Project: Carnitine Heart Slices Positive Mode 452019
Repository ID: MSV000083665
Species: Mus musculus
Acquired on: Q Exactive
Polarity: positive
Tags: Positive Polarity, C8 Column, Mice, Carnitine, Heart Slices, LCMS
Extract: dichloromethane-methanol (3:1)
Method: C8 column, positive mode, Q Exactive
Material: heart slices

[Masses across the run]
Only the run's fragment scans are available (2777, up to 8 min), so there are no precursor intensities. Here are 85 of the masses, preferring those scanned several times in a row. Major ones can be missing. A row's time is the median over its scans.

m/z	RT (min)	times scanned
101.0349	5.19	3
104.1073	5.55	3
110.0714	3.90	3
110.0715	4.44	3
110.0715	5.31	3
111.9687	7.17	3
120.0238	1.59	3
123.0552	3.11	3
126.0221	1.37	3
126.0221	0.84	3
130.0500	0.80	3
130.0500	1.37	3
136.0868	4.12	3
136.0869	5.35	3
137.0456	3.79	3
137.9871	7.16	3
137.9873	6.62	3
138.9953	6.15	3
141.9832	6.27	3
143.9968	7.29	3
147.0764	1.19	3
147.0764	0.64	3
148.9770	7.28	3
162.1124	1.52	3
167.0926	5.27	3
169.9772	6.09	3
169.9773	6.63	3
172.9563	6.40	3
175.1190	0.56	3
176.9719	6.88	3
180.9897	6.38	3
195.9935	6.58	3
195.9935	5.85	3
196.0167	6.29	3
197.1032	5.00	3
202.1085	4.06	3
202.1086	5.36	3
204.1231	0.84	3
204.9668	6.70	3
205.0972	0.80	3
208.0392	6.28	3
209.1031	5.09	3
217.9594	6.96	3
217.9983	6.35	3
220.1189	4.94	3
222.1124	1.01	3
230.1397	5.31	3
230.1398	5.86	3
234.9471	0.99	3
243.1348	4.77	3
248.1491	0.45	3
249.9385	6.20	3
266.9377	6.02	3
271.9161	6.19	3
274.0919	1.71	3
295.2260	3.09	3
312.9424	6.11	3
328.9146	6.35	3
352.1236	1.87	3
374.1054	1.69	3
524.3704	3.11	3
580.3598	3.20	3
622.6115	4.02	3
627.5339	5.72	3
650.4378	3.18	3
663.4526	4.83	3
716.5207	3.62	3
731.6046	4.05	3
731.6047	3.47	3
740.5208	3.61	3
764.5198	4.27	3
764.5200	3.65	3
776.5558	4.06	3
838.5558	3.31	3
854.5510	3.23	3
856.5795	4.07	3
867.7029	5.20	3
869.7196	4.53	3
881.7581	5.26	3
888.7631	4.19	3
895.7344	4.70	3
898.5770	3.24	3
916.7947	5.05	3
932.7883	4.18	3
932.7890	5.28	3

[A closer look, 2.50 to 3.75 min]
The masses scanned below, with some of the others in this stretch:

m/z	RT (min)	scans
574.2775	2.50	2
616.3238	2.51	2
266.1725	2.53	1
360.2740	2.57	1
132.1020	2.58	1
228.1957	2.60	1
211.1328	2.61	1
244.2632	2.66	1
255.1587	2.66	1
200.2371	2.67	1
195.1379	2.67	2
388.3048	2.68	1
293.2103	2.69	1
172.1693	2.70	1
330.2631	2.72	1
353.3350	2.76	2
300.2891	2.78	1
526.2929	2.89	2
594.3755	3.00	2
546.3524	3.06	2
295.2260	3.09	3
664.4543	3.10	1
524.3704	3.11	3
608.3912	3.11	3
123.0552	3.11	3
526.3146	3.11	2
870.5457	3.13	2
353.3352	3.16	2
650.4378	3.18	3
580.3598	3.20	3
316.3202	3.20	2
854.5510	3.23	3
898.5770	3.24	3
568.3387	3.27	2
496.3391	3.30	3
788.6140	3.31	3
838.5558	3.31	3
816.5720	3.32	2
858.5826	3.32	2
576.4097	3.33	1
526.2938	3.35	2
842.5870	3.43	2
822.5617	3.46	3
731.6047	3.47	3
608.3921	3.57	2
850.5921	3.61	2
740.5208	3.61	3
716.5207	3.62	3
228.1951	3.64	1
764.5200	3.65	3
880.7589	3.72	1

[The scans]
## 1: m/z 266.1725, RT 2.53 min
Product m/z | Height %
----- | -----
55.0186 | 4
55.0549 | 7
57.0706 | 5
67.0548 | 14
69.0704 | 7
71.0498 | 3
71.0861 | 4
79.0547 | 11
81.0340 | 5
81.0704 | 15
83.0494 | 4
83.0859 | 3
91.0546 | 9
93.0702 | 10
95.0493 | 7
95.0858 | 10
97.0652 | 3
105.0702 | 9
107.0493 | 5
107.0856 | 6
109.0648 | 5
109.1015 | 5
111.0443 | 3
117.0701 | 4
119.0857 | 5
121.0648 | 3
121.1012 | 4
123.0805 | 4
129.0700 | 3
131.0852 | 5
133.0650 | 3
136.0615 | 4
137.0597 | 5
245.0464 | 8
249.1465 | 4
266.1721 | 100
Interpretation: Ion formula C13H25NNaO3+; adduct and structure open. Another ion of the same compound would help confirm this.
Peaks: 266.1721: C13H25NNaO3+ precursor; 249.1465: C13H22NaO3+ (loss of NH3); 137.0597: C8H9O2+; 133.0650: C9H9O+; 131.0852: C10H11+; 129.0700: C10H9+; 123.0805: C8H11O+; 121.1012: C9H13+; 121.0648: C8H9O+; 119.0857: C9H11+; 117.0701: C9H9+; 111.0443: C6H7O2+; 109.1015: C8H13+; 109.0648: C7H9O+; 107.0856: C8H11+; 107.0493: C7H7O+; 105.0702: C8H9+; 97.0652: C6H9O+; 95.0858: C7H11+; 95.0493: C6H7O+; 93.0702: C7H9+; 91.0546: C7H7+; 83.0859: C6H11+; 83.0494: C5H7O+; 81.0704: C6H9+; 81.0340: C5H5O+; 79.0547: C6H7+; 71.0861: C5H11+; 71.0498: C4H7O+; 69.0704: C5H9+; 67.0548: C5H7+; 57.0706: C4H9+; 55.0549: C4H7+; 55.0186: C3H3O+

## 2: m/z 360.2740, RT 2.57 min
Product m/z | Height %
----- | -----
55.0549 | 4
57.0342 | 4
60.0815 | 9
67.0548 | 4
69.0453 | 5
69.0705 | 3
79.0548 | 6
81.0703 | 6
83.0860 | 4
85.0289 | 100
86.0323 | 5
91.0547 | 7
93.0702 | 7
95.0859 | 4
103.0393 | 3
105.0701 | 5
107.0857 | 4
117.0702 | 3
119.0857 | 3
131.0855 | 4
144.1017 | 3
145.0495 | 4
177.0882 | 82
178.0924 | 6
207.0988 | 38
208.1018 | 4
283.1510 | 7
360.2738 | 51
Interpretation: Fragments are those of a acylcarnitine. Mass fits CAR 12:0;O, C19H37NO5, as [M+H]+. The places of the oxygens and of any double bond are not determined.
Peaks: 360.2738: C19H38NO5+ precursor; 131.0855: C10H11+; 105.0701: C8H9+; 93.0702: C7H9+; 91.0547: C7H7+; 85.0289: C4H5O2+; 81.0703: C6H9+; 79.0548: C6H7+; 67.0548: C5H7+; 60.0815: C3H10N+; 55.0549: C4H7+

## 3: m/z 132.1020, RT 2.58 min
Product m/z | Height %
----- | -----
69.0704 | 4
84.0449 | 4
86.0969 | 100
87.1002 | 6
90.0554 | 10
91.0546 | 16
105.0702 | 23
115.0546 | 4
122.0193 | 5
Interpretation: Ion C6H14NO2+, likely [M+H]+ of C6H13NO2; structure open.
Peaks: 90.0554: C3H8NO2+ (loss of C3H6); 86.0969: C5H12N+ (loss of CH2O2); 84.0449: C4H6NO+; 69.0704: C5H9+ (loss of CH5NO2)
Chance of each structure for C6H13NO2 [M+H]+: 0.15 Leucine, CC(C)CC(N)C(=O)O; 0.04 Isoleucine, CCC(C)C(N)C(=O)O; 0.04 Norleucine, CCCCC(N)C(=O)O; 0.77 something else

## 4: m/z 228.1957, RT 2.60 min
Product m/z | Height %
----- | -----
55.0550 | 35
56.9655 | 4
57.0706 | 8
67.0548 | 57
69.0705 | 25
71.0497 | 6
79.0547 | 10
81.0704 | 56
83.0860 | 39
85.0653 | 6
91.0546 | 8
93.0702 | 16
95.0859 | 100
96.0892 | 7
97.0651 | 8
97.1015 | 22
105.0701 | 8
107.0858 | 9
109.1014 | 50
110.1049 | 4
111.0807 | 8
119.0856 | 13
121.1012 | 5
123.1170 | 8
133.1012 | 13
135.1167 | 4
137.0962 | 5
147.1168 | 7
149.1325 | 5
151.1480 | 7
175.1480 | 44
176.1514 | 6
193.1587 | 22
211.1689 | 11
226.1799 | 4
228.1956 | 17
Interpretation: Ion formula C13H26NO2+; adduct and structure open.
Peaks: 228.1956: C13H26NO2+ precursor; 211.1689: C13H23O2+ (loss of NH3); 193.1587: C13H21O+ (loss of H2O + NH3); 175.1480: C13H19+ (loss of 2 H2O + NH3); 151.1480: C11H19+ (loss of C2H7NO2); 149.1325: C11H17+; 147.1168: C11H15+; 133.1012: C10H13+; 123.1170: C9H15+; 121.1012: C9H13+; 119.0856: C9H11+; 111.0807: C7H11O+; 109.1014: C8H13+; 107.0858: C8H11+; 105.0701: C8H9+; 97.1015: C7H13+; 97.0651: C6H9O+; 95.0859: C7H11+; 93.0702: C7H9+; 91.0546: C7H7+; 85.0653: C5H9O+; 83.0860: C6H11+; 81.0704: C6H9+; 79.0547: C6H7+; 71.0497: C4H7O+; 69.0705: C5H9+; 67.0548: C5H7+; 57.0706: C4H9+; 55.0550: C4H7+

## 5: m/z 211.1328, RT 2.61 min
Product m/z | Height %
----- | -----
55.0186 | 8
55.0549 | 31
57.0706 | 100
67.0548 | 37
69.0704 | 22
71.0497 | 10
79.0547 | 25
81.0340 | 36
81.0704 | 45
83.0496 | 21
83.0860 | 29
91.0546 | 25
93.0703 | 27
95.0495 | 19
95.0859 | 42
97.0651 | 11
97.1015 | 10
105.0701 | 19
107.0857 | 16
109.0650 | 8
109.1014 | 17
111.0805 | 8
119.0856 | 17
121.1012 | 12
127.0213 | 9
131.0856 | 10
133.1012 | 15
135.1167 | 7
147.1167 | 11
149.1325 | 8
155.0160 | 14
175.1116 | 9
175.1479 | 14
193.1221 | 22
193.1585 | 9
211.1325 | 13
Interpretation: Ion formula C12H19O3+; adduct and structure open.
Peaks: 211.1325: C12H19O3+ precursor; 193.1221: C12H17O2+ (loss of H2O); 175.1116: C12H15O+ (loss of 2 H2O); 149.1325: C11H17+ (loss of CH2O3); 147.1167: C11H15+ (loss of CH2O2 + H2O); 135.1167: C10H15+ (loss of C2H4O3); 133.1012: C10H13+ (loss of C2H6O3); 131.0856: C10H11+; 121.1012: C9H13+ (loss of C3H6O3); 119.0856: C9H11+ (loss of C3H8O3); 111.0805: C7H11O+; 109.1014: C8H13+; 109.0650: C7H9O+; 107.0857: C8H11+; 105.0701: C8H9+; 97.1015: C7H13+; 97.0651: C6H9O+; 95.0859: C7H11+; 95.0495: C6H7O+; 93.0703: C7H9+; 91.0546: C7H7+; 83.0860: C6H11+; 83.0496: C5H7O+; 81.0704: C6H9+; 81.0340: C5H5O+; 79.0547: C6H7+; 71.0497: C4H7O+; 69.0704: C5H9+; 67.0548: C5H7+; 57.0706: C4H9+; 55.0549: C4H7+; 55.0186: C3H3O+

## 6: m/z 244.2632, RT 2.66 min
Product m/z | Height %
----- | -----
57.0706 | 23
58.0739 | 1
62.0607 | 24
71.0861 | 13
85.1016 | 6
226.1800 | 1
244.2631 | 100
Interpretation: Ion formula C15H34NO+; adduct and structure open.
Peaks: 244.2631: C15H34NO+ precursor; 85.1016: C6H13+; 71.0861: C5H11+; 62.0607: C2H8NO+; 57.0706: C4H9+

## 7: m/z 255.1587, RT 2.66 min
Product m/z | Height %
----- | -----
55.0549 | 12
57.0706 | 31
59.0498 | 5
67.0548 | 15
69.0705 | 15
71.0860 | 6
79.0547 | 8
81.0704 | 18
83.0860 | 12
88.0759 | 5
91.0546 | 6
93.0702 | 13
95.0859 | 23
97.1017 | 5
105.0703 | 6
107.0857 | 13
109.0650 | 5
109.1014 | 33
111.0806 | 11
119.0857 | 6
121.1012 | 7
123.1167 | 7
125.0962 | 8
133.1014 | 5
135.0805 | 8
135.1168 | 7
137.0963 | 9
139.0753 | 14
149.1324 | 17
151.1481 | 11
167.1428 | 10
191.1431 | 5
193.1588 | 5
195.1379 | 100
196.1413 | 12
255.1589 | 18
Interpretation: Ion formula C14H23O4+; adduct and structure open.
Peaks: 255.1589: C14H23O4+ precursor; 195.1379: C12H19O2+ (loss of C2H4O2); 193.1588: C13H21O+ (loss of CH2O3); 191.1431: C13H19O+ (loss of CH2O2 + H2O); 167.1428: C11H19O+ (loss of C3H4O3); 151.1481: C11H19+; 149.1324: C11H17+; 139.0753: C8H11O2+; 137.0963: C9H13O+; 135.1168: C10H15+; 135.0805: C9H11O+; 133.1014: C10H13+; 125.0962: C8H13O+; 123.1167: C9H15+; 121.1012: C9H13+; 119.0857: C9H11+; 111.0806: C7H11O+; 109.1014: C8H13+; 109.0650: C7H9O+; 107.0857: C8H11+; 105.0703: C8H9+; 97.1017: C7H13+; 95.0859: C7H11+; 93.0702: C7H9+; 91.0546: C7H7+; 83.0860: C6H11+; 81.0704: C6H9+; 79.0547: C6H7+; 71.0860: C5H11+; 69.0705: C5H9+; 67.0548: C5H7+; 59.0498: C3H7O+; 57.0706: C4H9+; 55.0549: C4H7+

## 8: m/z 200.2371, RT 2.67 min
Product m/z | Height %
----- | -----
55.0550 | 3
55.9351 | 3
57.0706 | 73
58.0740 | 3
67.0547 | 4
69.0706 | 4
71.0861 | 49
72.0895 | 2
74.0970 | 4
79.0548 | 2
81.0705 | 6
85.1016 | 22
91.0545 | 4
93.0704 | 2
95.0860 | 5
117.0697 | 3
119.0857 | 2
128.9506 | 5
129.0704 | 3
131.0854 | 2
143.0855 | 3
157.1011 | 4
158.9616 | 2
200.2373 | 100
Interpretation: Ion formula C13H30N+; adduct and structure open.
Peaks: 200.2373: C13H30N+ precursor; 85.1016: C6H13+; 74.0970: C4H12N+; 71.0861: C5H11+; 69.0706: C5H9+; 57.0706: C4H9+; 55.0550: C4H7+

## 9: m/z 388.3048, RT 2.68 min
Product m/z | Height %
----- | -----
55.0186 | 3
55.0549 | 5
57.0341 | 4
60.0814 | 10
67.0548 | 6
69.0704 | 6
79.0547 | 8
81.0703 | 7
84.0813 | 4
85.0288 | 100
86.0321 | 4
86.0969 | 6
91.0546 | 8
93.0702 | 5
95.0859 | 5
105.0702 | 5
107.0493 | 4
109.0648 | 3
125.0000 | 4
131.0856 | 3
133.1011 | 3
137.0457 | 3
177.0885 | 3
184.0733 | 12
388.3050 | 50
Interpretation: CAR 14:0;O, C21H41NO5, [M+H]+; acylcarnitine by its class-specific fragments. Only the carbons, unsaturation and extra oxygens of the chain are known.
Peaks: 388.3050: C21H42NO5+ precursor; 107.0493: C7H7O+; 105.0702: C8H9+; 95.0859: C7H11+; 93.0702: C7H9+; 91.0546: C7H7+; 86.0969: C5H12N+; 85.0288: C4H5O2+; 84.0813: C5H10N+; 81.0703: C6H9+; 79.0547: C6H7+; 69.0704: C5H9+; 67.0548: C5H7+; 60.0814: C3H10N+; 55.0549: C4H7+

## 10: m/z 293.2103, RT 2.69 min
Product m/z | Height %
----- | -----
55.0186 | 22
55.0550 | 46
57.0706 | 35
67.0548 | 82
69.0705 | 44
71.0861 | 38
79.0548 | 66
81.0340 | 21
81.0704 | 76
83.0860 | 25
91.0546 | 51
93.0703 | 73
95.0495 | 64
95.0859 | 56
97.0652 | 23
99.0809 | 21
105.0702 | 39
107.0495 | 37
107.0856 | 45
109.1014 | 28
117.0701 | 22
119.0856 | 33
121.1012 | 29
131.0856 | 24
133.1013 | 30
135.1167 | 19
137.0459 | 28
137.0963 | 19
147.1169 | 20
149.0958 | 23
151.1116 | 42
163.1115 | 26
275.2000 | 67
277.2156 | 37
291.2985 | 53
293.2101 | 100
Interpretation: Ion formula C18H29O3+; adduct and structure open.
Peaks: 293.2101: C18H29O3+ precursor; 163.1115: C11H15O+; 151.1116: C10H15O+; 149.0958: C10H13O+; 147.1169: C11H15+; 137.0963: C9H13O+; 135.1167: C10H15+; 133.1013: C10H13+; 131.0856: C10H11+; 121.1012: C9H13+; 119.0856: C9H11+; 117.0701: C9H9+; 109.1014: C8H13+; 107.0856: C8H11+; 107.0495: C7H7O+; 105.0702: C8H9+; 99.0809: C6H11O+; 97.0652: C6H9O+; 95.0859: C7H11+; 95.0495: C6H7O+; 93.0703: C7H9+; 91.0546: C7H7+; 83.0860: C6H11+; 81.0704: C6H9+; 81.0340: C5H5O+; 79.0548: C6H7+; 71.0861: C5H11+; 69.0705: C5H9+; 67.0548: C5H7+; 57.0706: C4H9+; 55.0550: C4H7+; 55.0186: C3H3O+

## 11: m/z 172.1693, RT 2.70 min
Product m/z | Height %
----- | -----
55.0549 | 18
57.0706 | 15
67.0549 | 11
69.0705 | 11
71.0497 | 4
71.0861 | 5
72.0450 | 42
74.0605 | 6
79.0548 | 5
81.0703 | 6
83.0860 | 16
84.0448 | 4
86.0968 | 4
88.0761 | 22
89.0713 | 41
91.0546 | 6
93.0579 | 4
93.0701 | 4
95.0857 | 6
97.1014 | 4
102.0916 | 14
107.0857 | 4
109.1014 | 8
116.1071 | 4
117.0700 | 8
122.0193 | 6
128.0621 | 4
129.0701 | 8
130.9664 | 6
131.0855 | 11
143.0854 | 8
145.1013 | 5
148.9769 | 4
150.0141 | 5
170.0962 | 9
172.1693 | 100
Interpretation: Ion C10H22NO+, likely [M+H]+ of C10H21NO; structure open.
Peaks: 172.1693: C10H22NO+ precursor; 116.1071: C6H14NO+ (loss of C4H8); 109.1014: C8H13+; 102.0916: C5H12NO+ (loss of C5H10); 97.1014: C7H13+ (loss of C3H9NO); 95.0857: C7H11+; 93.0701: C7H9+; 88.0761: C4H10NO+ (loss of C6H12); 86.0968: C5H12N+ (loss of C5H10O); 83.0860: C6H11+ (loss of C4H11NO); 81.0703: C6H9+; 79.0548: C6H7+; 74.0605: C3H8NO+ (loss of C7H14); 72.0450: C3H6NO+; 71.0861: C5H11+; 71.0497: C4H7O+; 69.0705: C5H9+; 67.0549: C5H7+; 57.0706: C4H9+; 55.0549: C4H7+
Chance of each structure for C10H21NO [M+H]+: 0.13 Decanamide, CCCCCCCCCC(N)=O; 0.87 something else

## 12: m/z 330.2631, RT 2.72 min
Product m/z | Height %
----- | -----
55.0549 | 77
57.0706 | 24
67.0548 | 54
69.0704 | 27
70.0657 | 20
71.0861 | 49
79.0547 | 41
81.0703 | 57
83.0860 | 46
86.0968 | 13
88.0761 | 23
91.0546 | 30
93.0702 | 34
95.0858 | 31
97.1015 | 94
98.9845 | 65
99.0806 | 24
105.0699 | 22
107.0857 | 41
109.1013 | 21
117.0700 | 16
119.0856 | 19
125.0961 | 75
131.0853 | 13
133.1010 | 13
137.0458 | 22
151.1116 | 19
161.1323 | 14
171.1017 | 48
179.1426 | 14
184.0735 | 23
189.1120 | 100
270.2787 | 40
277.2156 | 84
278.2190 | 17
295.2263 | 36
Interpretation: Ion formula C18H36NO4+; adduct and structure open.
Peaks: 295.2263: C18H31O3+ (loss of H2O + NH3); 189.1120: C9H17O4+; 179.1426: C12H19O+; 171.1017: C9H15O3+; 161.1323: C12H17+; 151.1116: C10H15O+; 133.1010: C10H13+; 131.0853: C10H11+; 125.0961: C8H13O+; 119.0856: C9H11+; 117.0700: C9H9+; 109.1013: C8H13+; 107.0857: C8H11+; 105.0699: C8H9+; 99.0806: C6H11O+; 97.1015: C7H13+; 95.0858: C7H11+; 93.0702: C7H9+; 91.0546: C7H7+; 83.0860: C6H11+; 81.0703: C6H9+; 79.0547: C6H7+; 71.0861: C5H11+; 69.0704: C5H9+; 67.0548: C5H7+; 57.0706: C4H9+; 55.0549: C4H7+

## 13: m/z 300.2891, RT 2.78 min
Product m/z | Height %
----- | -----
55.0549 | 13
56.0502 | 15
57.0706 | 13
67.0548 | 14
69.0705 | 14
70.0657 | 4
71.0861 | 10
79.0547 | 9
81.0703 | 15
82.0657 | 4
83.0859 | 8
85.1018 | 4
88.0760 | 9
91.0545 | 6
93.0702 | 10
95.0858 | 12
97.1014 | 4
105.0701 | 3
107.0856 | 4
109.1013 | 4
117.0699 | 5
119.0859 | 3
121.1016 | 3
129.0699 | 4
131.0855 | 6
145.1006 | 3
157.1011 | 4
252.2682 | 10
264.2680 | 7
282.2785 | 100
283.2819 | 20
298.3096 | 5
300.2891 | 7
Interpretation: Ion C18H38NO2+, likely [M+H]+ of C18H37NO2; structure open.

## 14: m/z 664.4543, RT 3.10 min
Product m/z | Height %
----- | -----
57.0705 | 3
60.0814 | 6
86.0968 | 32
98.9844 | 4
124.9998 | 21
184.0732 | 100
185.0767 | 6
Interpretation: Likely the lipid PC 26:1;O (C34H66NO9P, [M+H]+).
Peaks: 184.0732: C5H15NO4P+; 124.9998: C2H6O4P+; 86.0968: C5H12N+; 60.0814: C3H10N+

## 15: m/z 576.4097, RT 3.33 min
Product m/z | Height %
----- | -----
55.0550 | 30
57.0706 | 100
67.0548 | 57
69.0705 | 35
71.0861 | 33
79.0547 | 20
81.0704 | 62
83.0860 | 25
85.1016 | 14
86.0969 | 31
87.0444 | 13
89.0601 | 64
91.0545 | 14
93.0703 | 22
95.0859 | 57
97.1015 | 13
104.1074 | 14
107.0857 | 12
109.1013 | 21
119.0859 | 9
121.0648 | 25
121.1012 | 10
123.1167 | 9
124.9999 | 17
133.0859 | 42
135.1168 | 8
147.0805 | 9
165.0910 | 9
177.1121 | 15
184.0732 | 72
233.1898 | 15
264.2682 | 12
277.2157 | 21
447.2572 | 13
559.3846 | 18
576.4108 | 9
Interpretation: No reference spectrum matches. No confident formula. Precursor loses NH3 to 559.3846. Fragments with one fitting formula: 135.1168 C10H15+, 123.1167 C9H15+, 121.1012 C9H13+, 121.0648 C8H9O+, 119.0859 C9H11+, 109.1013 C8H13+, 107.0857 C8H11+, 104.1074 C5H14NO+, 97.1015 C7H13+, 95.0859 C7H11+, 93.0703 C7H9+, 91.0545 C7H7+, 89.0601 C4H9O2+, 87.0444 C4H7O2+, 86.0969 C5H12N+, 85.1016 C6H13+, 83.0860 C6H11+, 81.0704 C6H9+, 79.0547 C6H7+, 71.0861 C5H11+, 69.0705 C5H9+, 67.0548 C5H7+, 57.0706 C4H9+, 55.0550 C4H7+. Possible markers: 89.0601 (polyethylene glycol unit).

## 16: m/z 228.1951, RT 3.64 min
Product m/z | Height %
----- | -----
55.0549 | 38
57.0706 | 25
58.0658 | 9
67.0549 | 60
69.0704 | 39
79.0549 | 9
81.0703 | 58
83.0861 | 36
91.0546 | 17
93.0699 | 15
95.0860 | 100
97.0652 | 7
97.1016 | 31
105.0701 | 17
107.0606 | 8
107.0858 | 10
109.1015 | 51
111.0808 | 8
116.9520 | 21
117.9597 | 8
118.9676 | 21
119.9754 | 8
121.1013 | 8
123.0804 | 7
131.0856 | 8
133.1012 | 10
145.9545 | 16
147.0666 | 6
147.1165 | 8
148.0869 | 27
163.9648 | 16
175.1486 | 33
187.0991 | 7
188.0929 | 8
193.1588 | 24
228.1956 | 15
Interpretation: Ion C13H26NO2+, likely [M+NH4]+ of C13H22O2; structure open.
Peaks: 228.1956: C13H26NO2+ precursor; 193.1588: C13H21O+ (loss of H2O + NH3); 175.1486: C13H19+ (loss of 2 H2O + NH3); 147.1165: C11H15+; 133.1012: C10H13+; 123.0804: C8H11O+; 121.1013: C9H13+; 111.0808: C7H11O+; 109.1015: C8H13+; 107.0858: C8H11+; 105.0701: C8H9+; 97.1016: C7H13+; 97.0652: C6H9O+; 95.0860: C7H11+; 93.0699: C7H9+; 91.0546: C7H7+; 83.0861: C6H11+; 81.0703: C6H9+; 79.0549: C6H7+; 69.0704: C5H9+; 67.0549: C5H7+; 57.0706: C4H9+; 55.0549: C4H7+

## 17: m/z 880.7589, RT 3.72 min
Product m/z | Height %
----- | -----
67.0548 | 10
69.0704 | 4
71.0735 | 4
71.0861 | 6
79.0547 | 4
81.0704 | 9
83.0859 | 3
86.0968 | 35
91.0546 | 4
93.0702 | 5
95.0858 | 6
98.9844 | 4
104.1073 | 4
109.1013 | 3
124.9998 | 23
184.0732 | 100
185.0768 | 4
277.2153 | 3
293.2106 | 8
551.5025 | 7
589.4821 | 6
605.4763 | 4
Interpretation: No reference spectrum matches. No confident formula. Fragments with one fitting formula: 95.0858 C7H11+, 86.0968 C5H12N+, 81.0704 C6H9+, 71.0861 C5H11+, 67.0548 C5H7+.

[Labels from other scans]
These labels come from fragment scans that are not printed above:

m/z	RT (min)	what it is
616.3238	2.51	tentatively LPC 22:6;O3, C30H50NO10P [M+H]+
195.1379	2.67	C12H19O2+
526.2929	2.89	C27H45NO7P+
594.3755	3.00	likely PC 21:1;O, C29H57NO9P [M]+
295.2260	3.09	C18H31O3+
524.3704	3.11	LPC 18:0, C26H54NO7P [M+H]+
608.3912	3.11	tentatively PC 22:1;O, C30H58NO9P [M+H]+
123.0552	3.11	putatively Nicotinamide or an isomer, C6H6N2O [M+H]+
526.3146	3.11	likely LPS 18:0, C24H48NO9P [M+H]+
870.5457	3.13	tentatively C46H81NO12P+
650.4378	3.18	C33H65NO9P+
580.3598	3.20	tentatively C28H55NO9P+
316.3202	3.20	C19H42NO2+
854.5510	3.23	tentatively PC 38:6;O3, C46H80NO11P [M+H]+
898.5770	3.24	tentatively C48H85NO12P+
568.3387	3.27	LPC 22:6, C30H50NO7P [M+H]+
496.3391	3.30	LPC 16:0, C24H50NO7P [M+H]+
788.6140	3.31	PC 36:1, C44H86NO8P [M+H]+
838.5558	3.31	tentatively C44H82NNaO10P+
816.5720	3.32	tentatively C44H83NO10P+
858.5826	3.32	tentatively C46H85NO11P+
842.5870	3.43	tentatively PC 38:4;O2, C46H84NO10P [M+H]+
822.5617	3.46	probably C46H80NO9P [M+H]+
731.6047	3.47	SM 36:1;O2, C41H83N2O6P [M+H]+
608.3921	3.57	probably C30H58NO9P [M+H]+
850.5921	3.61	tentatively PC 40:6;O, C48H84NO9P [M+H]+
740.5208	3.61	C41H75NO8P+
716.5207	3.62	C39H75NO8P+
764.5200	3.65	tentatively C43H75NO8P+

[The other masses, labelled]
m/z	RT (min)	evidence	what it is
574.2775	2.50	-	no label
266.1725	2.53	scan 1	probably C13H25NNaO3+
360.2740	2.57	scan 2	CAR 12:0;O, C19H37NO5 [M+H]+
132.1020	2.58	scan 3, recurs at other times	probably C6H13NO2 [M+H]+ (perhaps background, or a peak's tail)
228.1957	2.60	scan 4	C13H26NO2+
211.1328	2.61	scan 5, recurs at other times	C12H19O3+ (perhaps background, or a peak's tail)
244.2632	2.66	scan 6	C15H34NO+
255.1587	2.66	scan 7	C14H23O4+
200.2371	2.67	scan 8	C13H30N+
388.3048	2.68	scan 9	CAR 14:0;O, C21H41NO5 [M+H]+
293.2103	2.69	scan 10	C18H29O3+
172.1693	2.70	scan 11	probably C10H21NO [M+H]+
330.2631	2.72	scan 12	C18H36NO4+
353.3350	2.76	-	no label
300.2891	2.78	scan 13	probably C18H37NO2 [M+H]+
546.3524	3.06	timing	probably [M+Na]+ of the molecule that gives 524.3704 (LPC 18:0)
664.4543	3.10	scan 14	likely PC 26:1;O, C34H66NO9P [M+H]+
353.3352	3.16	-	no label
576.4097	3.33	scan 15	no label
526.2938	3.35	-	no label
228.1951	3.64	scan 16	probably C13H22O2 [M+NH4]+
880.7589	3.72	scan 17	no label

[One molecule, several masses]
- At 3.11 min, 2 masses probably come from one molecule, LPC 18:0 (C26H54NO7P): 524.3704 [M+H]+ and 546.3524 [M+Na]+.